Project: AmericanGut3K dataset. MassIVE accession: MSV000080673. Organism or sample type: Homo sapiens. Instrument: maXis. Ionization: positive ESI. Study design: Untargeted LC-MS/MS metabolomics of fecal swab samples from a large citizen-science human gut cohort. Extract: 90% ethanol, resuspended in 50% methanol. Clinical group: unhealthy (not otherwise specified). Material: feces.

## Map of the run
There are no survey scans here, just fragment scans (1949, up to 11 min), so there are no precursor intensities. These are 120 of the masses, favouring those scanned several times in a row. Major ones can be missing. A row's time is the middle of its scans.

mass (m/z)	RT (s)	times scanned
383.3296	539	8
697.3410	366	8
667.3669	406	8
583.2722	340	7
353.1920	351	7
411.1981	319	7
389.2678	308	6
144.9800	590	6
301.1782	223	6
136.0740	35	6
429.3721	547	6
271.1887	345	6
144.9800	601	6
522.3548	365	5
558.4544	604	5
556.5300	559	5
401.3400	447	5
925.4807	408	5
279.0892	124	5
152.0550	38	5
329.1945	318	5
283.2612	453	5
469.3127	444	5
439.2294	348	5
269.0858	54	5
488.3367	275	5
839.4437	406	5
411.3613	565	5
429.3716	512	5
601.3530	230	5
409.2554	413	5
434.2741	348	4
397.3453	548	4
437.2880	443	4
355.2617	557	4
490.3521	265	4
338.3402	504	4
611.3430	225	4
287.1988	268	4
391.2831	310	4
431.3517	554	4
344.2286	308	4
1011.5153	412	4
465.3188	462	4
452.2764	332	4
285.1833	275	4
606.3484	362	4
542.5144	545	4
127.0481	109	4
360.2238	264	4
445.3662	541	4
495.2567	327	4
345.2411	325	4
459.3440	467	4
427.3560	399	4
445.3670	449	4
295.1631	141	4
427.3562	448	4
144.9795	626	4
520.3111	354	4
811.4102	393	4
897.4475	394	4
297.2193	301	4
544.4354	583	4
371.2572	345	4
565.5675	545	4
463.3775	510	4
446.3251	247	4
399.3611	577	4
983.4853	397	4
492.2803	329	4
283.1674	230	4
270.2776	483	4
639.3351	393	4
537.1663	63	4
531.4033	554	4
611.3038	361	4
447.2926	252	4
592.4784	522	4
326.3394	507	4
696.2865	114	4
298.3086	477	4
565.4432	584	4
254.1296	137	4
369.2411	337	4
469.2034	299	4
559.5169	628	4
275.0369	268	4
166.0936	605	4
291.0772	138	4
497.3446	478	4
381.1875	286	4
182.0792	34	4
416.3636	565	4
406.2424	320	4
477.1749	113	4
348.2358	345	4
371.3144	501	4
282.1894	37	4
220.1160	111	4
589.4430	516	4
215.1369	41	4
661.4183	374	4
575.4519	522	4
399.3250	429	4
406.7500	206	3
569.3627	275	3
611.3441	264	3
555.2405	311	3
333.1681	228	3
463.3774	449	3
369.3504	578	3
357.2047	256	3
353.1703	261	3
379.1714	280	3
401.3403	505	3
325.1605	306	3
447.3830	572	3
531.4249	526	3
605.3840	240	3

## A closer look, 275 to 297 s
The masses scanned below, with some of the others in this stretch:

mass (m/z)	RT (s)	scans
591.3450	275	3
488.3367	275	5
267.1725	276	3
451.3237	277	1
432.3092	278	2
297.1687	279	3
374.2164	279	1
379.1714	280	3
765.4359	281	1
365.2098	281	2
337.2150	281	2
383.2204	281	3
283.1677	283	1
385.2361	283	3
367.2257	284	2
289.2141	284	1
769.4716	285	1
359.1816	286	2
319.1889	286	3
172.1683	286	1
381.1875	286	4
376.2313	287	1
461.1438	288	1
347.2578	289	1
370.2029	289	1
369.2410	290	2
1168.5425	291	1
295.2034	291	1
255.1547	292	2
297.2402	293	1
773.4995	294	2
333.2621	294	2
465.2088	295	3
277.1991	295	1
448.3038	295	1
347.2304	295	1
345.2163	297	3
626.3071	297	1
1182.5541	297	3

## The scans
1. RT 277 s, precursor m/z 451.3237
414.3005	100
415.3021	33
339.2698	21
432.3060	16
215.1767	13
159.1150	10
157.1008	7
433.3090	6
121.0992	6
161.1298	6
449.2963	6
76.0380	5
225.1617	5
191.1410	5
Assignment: Tentative composition C26H44NO5+. The selected precursor is its M+1 isotope peak.

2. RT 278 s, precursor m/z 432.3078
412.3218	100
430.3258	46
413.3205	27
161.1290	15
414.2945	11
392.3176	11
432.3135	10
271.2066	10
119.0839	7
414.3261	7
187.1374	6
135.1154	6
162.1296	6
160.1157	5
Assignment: Tentative composition C26H42NO4+. Much of the strong signal is not assigned to this ion.

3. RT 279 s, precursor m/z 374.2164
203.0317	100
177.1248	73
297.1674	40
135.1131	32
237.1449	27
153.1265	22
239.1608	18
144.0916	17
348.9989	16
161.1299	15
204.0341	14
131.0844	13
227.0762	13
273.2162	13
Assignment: Tentative composition C18H32NO7+. A better scan would help confirm this.
Annotated peaks: 131.0844 C10H11+; 153.1265 C10H17O+; 161.1299 C12H17+; 177.1248 C12H17O+ (loss of C6H15NO6); 203.0317 C11H7O4+; 237.1449 C14H21O3+ (loss of C4H11NO4); 239.1608 C14H23O3+ (loss of C4H9NO4); 297.1674 C16H25O5+ (loss of C2H7NO2)

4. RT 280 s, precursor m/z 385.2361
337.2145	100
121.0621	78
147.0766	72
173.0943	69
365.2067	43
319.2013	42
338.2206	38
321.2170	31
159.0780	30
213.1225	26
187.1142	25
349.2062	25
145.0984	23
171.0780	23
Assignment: Tentative composition C24H33O4+. Likely class: Steroids and steroid derivatives.
Annotated peaks: 121.0621 C8H9O+; 145.0984 C11H13+; 159.0780 C11H11O+; 171.0780 C12H11O+; 173.0943 C12H13O+; 319.2013 C23H27O+; 321.2170 C23H29O+ (loss of CH2O2 + H2O); 337.2145 C23H29O2+ (loss of CH4O2)
Candidates, with the chance of each: CC(=O)C12OC(C)(C)OC1CC1C3CCC4=CC(=O)C=CC4(C)C3CCC12C as [M+H]+, p=0.05; Bendigole C, CC(C(O)CC(=O)O)C1CCC2C3CCC4=CC(=O)C=CC4(C)C3CC(O)C12C as [M+H-H2O]+, p=0.04; 12alpha-Hydroxy-3-oxochola-1,4,6-trien-24-oic Acid, CC(CCC(=O)O)C1CCC2C3C=CC4=CC(=O)C=CC4(C)C3CC(O)C12C as [M+H]+, p=0.04; something else, p=0.87

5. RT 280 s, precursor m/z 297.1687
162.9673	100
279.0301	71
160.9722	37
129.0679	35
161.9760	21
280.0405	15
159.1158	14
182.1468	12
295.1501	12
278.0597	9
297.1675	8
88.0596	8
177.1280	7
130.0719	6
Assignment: Tentative composition C16H25O5+. A better scan would help confirm this. Much of the strong signal is not assigned to this ion.

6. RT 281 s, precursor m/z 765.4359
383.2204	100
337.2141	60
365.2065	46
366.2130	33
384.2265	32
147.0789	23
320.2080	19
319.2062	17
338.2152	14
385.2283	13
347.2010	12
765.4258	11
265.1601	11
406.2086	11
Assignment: Tentative composition C41H65O13+.
Annotated peaks: 147.0789 C10H11O+; 265.1601 C12H25O6+; 319.2062 C16H31O6+; 337.2141 C23H29O2+; 347.2010 C17H31O7+; 365.2065 C24H29O3+; 383.2204 C17H35O9+; 765.4258 C41H65O13+ precursor

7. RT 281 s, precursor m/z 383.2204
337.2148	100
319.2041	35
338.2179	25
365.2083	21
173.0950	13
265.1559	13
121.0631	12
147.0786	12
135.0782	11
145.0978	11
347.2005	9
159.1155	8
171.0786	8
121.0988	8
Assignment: Composition C24H31O4+; not identified further. Likely class: Steroids and steroid derivatives.
Annotated peaks: 121.0631 C8H9O+; 121.0988 C9H13+; 135.0782 C9H11O+; 147.0786 C10H11O+; 159.1155 C12H15+; 171.0786 C12H11O+; 173.0950 C12H13O+; 265.1559 C19H21O+ (loss of C5H10O3); 319.2041 C23H27O+ (loss of CH2O2 + H2O); 337.2148 C23H29O2+ (loss of CH2O2); 365.2083 C24H29O3+ (loss of H2O)
Candidates, with the chance of each: CC(C=CC(=O)O)C1CCC2C3C(O)CC4=CC(=O)C=CC4(C)C3CC(O)C12C as [M+H-H2O]+, p=0.10; CC(C=CC(=O)O)C1CCC2C3CCC4=CC(=O)C=CC4(C)C3CC(=O)C12C as [M+H]+ (in silico), p=0.09; something else, p=0.81

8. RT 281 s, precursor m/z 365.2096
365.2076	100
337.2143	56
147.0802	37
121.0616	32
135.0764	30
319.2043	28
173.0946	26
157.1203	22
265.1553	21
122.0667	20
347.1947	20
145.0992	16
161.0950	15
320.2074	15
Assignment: Tentative composition C24H29O3+.

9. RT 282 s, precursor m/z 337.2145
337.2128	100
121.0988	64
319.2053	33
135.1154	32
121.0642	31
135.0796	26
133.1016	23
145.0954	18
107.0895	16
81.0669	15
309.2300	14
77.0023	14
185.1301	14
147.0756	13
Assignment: Tentative composition C23H29O2+.

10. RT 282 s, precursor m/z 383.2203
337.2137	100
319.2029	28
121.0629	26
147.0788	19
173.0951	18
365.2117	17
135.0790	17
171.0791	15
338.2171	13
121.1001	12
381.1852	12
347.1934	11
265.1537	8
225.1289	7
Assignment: Composition C24H31O4+; not identified further. Likely class: Steroids and steroid derivatives.
Annotated peaks: 121.0629 C8H9O+; 121.1001 C9H13+; 135.0790 C9H11O+; 147.0788 C10H11O+; 171.0791 C12H11O+; 173.0951 C12H13O+; 265.1537 C19H21O+ (loss of C5H10O3); 319.2029 C23H27O+ (loss of CH2O2 + H2O); 337.2137 C23H29O2+ (loss of CH2O2)
Candidates, with the chance of each: CC(C=CC(=O)O)C1CCC2C3C(O)CC4=CC(=O)C=CC4(C)C3CC(O)C12C as [M+H-H2O]+, p=0.10; CC(C=CC(=O)O)C1CCC2C3CCC4=CC(=O)C=CC4(C)C3CC(=O)C12C as [M+H]+ (in silico), p=0.09; something else, p=0.81

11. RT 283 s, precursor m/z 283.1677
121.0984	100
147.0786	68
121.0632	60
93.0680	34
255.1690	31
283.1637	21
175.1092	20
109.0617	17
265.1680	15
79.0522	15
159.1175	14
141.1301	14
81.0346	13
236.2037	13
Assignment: Composition C19H23O2+; not identified further.

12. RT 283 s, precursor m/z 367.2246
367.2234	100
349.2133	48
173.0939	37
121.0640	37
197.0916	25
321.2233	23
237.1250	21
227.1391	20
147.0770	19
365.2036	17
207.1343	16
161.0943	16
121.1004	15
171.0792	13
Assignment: Composition C24H31O3+; not identified further. Likely class: Steroids and steroid derivatives.
Annotated peaks: 121.0640 C8H9O+; 121.1004 C9H13+; 161.0943 C11H13O+; 171.0792 C12H11O+ (loss of C12H20O2); 173.0939 C12H13O+ (loss of C12H18O2); 207.1343 C13H19O2+ (loss of C11H12O); 227.1391 C16H19O+ (loss of C8H12O2); 237.1250 C17H17O+ (loss of C7H14O2); 349.2133 C24H29O2+ (loss of H2O); 367.2234 C24H31O3+ precursor

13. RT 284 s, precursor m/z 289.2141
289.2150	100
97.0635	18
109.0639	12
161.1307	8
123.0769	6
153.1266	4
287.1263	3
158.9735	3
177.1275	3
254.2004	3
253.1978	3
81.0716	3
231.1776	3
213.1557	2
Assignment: [M+H]+ of C19H28O2; a weak lead is Testosterone, CC12CCC(=O)C=C1CCC1C2CCC2(C)C(O)CCC12 or something close to it. Likely class: Steroids and steroid derivatives.
Annotated peaks: 97.0635 C6H9O+ (loss of C13H20O); 109.0639 C7H9O+ (loss of C12H20O); 153.1266 C10H17O+ (loss of C9H12O); 161.1307 C12H17+ (loss of C7H12O2); 289.2150 C19H29O2+ precursor
Candidates for C19H28O2 [M+H]+, with the chance of each: Testosterone, CC12CCC(=O)C=C1CCC1C2CCC2(C)C(O)CCC12, p=0.26; Benorterone, CC12CCC(=O)C=C1CC1C2CCC2(C)C1CCC2(C)O, p=0.06; CC12CCC(=O)C=C1CCC1CC3(C)C(O)CCC3CC12, p=0.04; something else, p=0.64

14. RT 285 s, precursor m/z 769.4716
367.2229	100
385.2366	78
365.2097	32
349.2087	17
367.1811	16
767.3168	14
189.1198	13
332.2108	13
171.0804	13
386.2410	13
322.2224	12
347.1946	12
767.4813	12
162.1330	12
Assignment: Tentative composition C41H69O13+. A better scan would help confirm this.
Annotated peaks: 347.1946 C24H27O2+; 367.2229 C24H31O3+; 385.2366 C17H37O9+

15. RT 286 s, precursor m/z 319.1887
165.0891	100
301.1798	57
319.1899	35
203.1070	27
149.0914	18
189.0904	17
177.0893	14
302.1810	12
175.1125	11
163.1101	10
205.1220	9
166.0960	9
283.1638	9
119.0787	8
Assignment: Likely formula C19H26O4 ([M+H]+, ion C19H27O4+).

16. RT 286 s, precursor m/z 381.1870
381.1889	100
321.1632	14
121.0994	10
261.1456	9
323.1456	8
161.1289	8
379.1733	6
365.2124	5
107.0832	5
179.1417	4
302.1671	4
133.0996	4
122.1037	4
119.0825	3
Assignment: Losses from the precursor: C2H4O2 to 321.1632. By mass alone: 133.0996 C10H13+, 121.0994 C9H13+.

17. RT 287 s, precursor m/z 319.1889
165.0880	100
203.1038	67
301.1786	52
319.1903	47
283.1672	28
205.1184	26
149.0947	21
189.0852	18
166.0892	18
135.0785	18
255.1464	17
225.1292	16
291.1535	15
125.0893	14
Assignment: Composition C19H27O4+; not identified further.
Annotated peaks: 135.0785 C9H11O+ (loss of C10H16O3); 149.0947 C10H13O+ (loss of C9H14O3); 165.0880 C10H13O2+ (loss of C9H14O2); 203.1038 C13H15O2+ (loss of C6H12O2); 205.1184 C13H17O2+ (loss of C6H10O2); 283.1672 C19H23O2+ (loss of 2 H2O); 291.1535 C17H23O4+ (loss of C2H4); 301.1786 C19H25O3+ (loss of H2O); 319.1903 C19H27O4+ precursor

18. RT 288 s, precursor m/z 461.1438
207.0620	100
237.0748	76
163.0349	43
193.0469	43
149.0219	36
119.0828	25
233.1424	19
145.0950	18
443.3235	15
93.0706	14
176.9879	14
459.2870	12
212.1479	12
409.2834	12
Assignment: Tentative composition C23H25O10+. A better scan would help confirm this.

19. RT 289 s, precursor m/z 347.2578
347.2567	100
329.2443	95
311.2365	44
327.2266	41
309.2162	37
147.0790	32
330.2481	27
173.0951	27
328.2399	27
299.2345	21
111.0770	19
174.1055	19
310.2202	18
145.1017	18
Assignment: Tentative composition C22H35O3+.

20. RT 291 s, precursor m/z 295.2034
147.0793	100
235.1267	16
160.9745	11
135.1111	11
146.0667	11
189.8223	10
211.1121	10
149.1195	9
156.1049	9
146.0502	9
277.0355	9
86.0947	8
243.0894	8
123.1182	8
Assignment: Formula candidates: C21H27O+, score 0.10. By mass alone: 86.0947 C5H12N+.

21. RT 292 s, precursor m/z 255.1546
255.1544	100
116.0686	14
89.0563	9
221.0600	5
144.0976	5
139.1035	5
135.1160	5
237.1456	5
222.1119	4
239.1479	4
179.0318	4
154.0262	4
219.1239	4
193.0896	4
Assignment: Tentative composition C12H24NaO4+. A better scan would help confirm this.

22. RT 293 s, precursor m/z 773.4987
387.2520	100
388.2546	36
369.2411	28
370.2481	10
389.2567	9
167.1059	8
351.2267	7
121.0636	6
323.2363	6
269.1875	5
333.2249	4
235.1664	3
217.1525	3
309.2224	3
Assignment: Composition C48H69O8+; not identified further.

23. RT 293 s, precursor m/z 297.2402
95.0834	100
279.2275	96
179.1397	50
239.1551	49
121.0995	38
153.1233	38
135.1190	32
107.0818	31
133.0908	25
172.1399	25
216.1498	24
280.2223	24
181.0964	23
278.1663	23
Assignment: Composition C18H33O3+; not identified further. Much of the strong signal is not assigned to this ion.

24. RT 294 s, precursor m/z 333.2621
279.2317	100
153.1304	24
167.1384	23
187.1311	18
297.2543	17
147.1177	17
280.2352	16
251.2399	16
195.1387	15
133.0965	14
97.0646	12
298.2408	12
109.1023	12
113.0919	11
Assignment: Tentative composition C18H37O5+.

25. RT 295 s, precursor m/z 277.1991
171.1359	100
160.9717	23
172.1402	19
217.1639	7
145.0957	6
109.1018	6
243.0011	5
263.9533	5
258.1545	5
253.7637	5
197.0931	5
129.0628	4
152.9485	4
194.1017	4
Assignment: Tentative composition C14H29O5+. A better scan would help confirm this.
Annotated peaks: 171.1359 C10H19O2+ (loss of C4H10O3)

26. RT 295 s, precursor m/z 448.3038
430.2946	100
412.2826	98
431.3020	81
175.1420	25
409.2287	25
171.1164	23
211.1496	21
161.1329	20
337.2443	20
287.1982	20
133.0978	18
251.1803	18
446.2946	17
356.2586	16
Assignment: Composition C26H42NO5+; not identified further. A better scan would help confirm this.

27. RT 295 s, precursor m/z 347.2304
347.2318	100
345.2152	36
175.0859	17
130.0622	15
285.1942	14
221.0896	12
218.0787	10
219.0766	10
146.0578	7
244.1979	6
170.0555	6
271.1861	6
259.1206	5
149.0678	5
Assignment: Tentative composition C20H31N2O3+. A better scan would help confirm this.

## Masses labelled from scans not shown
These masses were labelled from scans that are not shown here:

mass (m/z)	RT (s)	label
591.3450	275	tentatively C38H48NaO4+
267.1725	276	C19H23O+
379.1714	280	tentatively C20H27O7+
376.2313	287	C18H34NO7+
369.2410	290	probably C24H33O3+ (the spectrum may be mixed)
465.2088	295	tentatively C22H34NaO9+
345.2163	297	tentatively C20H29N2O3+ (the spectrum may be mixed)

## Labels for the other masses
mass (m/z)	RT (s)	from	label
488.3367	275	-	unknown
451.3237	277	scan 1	perhaps an isotope peak of C26H44NO5+
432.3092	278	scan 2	tentatively C26H42NO4+ (the spectrum may be mixed)
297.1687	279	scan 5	tentatively C16H25O5+ (the spectrum may be mixed)
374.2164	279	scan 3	tentatively C18H32NO7+
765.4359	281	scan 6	tentatively C41H65O13+
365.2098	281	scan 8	tentatively C24H29O3+
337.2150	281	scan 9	tentatively C23H29O2+
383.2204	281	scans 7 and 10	C24H31O4+
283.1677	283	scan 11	probably C19H23O2+
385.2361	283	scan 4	tentatively C24H33O4+
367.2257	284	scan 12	C24H31O3+
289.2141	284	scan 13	tentatively Testosterone or an isomer, C19H28O2 [M+H]+
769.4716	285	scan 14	tentatively C41H69O13+
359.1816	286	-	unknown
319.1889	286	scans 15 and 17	probably C19H26O4 [M+H]+
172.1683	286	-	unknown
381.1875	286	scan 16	unknown
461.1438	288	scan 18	tentatively C23H25O10+
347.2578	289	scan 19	tentatively C22H35O3+
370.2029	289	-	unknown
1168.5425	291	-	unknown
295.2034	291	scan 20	unknown
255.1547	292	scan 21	tentatively C12H24NaO4+
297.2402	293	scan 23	probably C18H33O3+ (the spectrum may be mixed)
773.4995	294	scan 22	probably C48H69O8+
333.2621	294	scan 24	tentatively C18H37O5+
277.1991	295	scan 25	tentatively C14H29O5+
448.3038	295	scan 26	probably C26H42NO5+
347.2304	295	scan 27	tentatively C20H31N2O3+
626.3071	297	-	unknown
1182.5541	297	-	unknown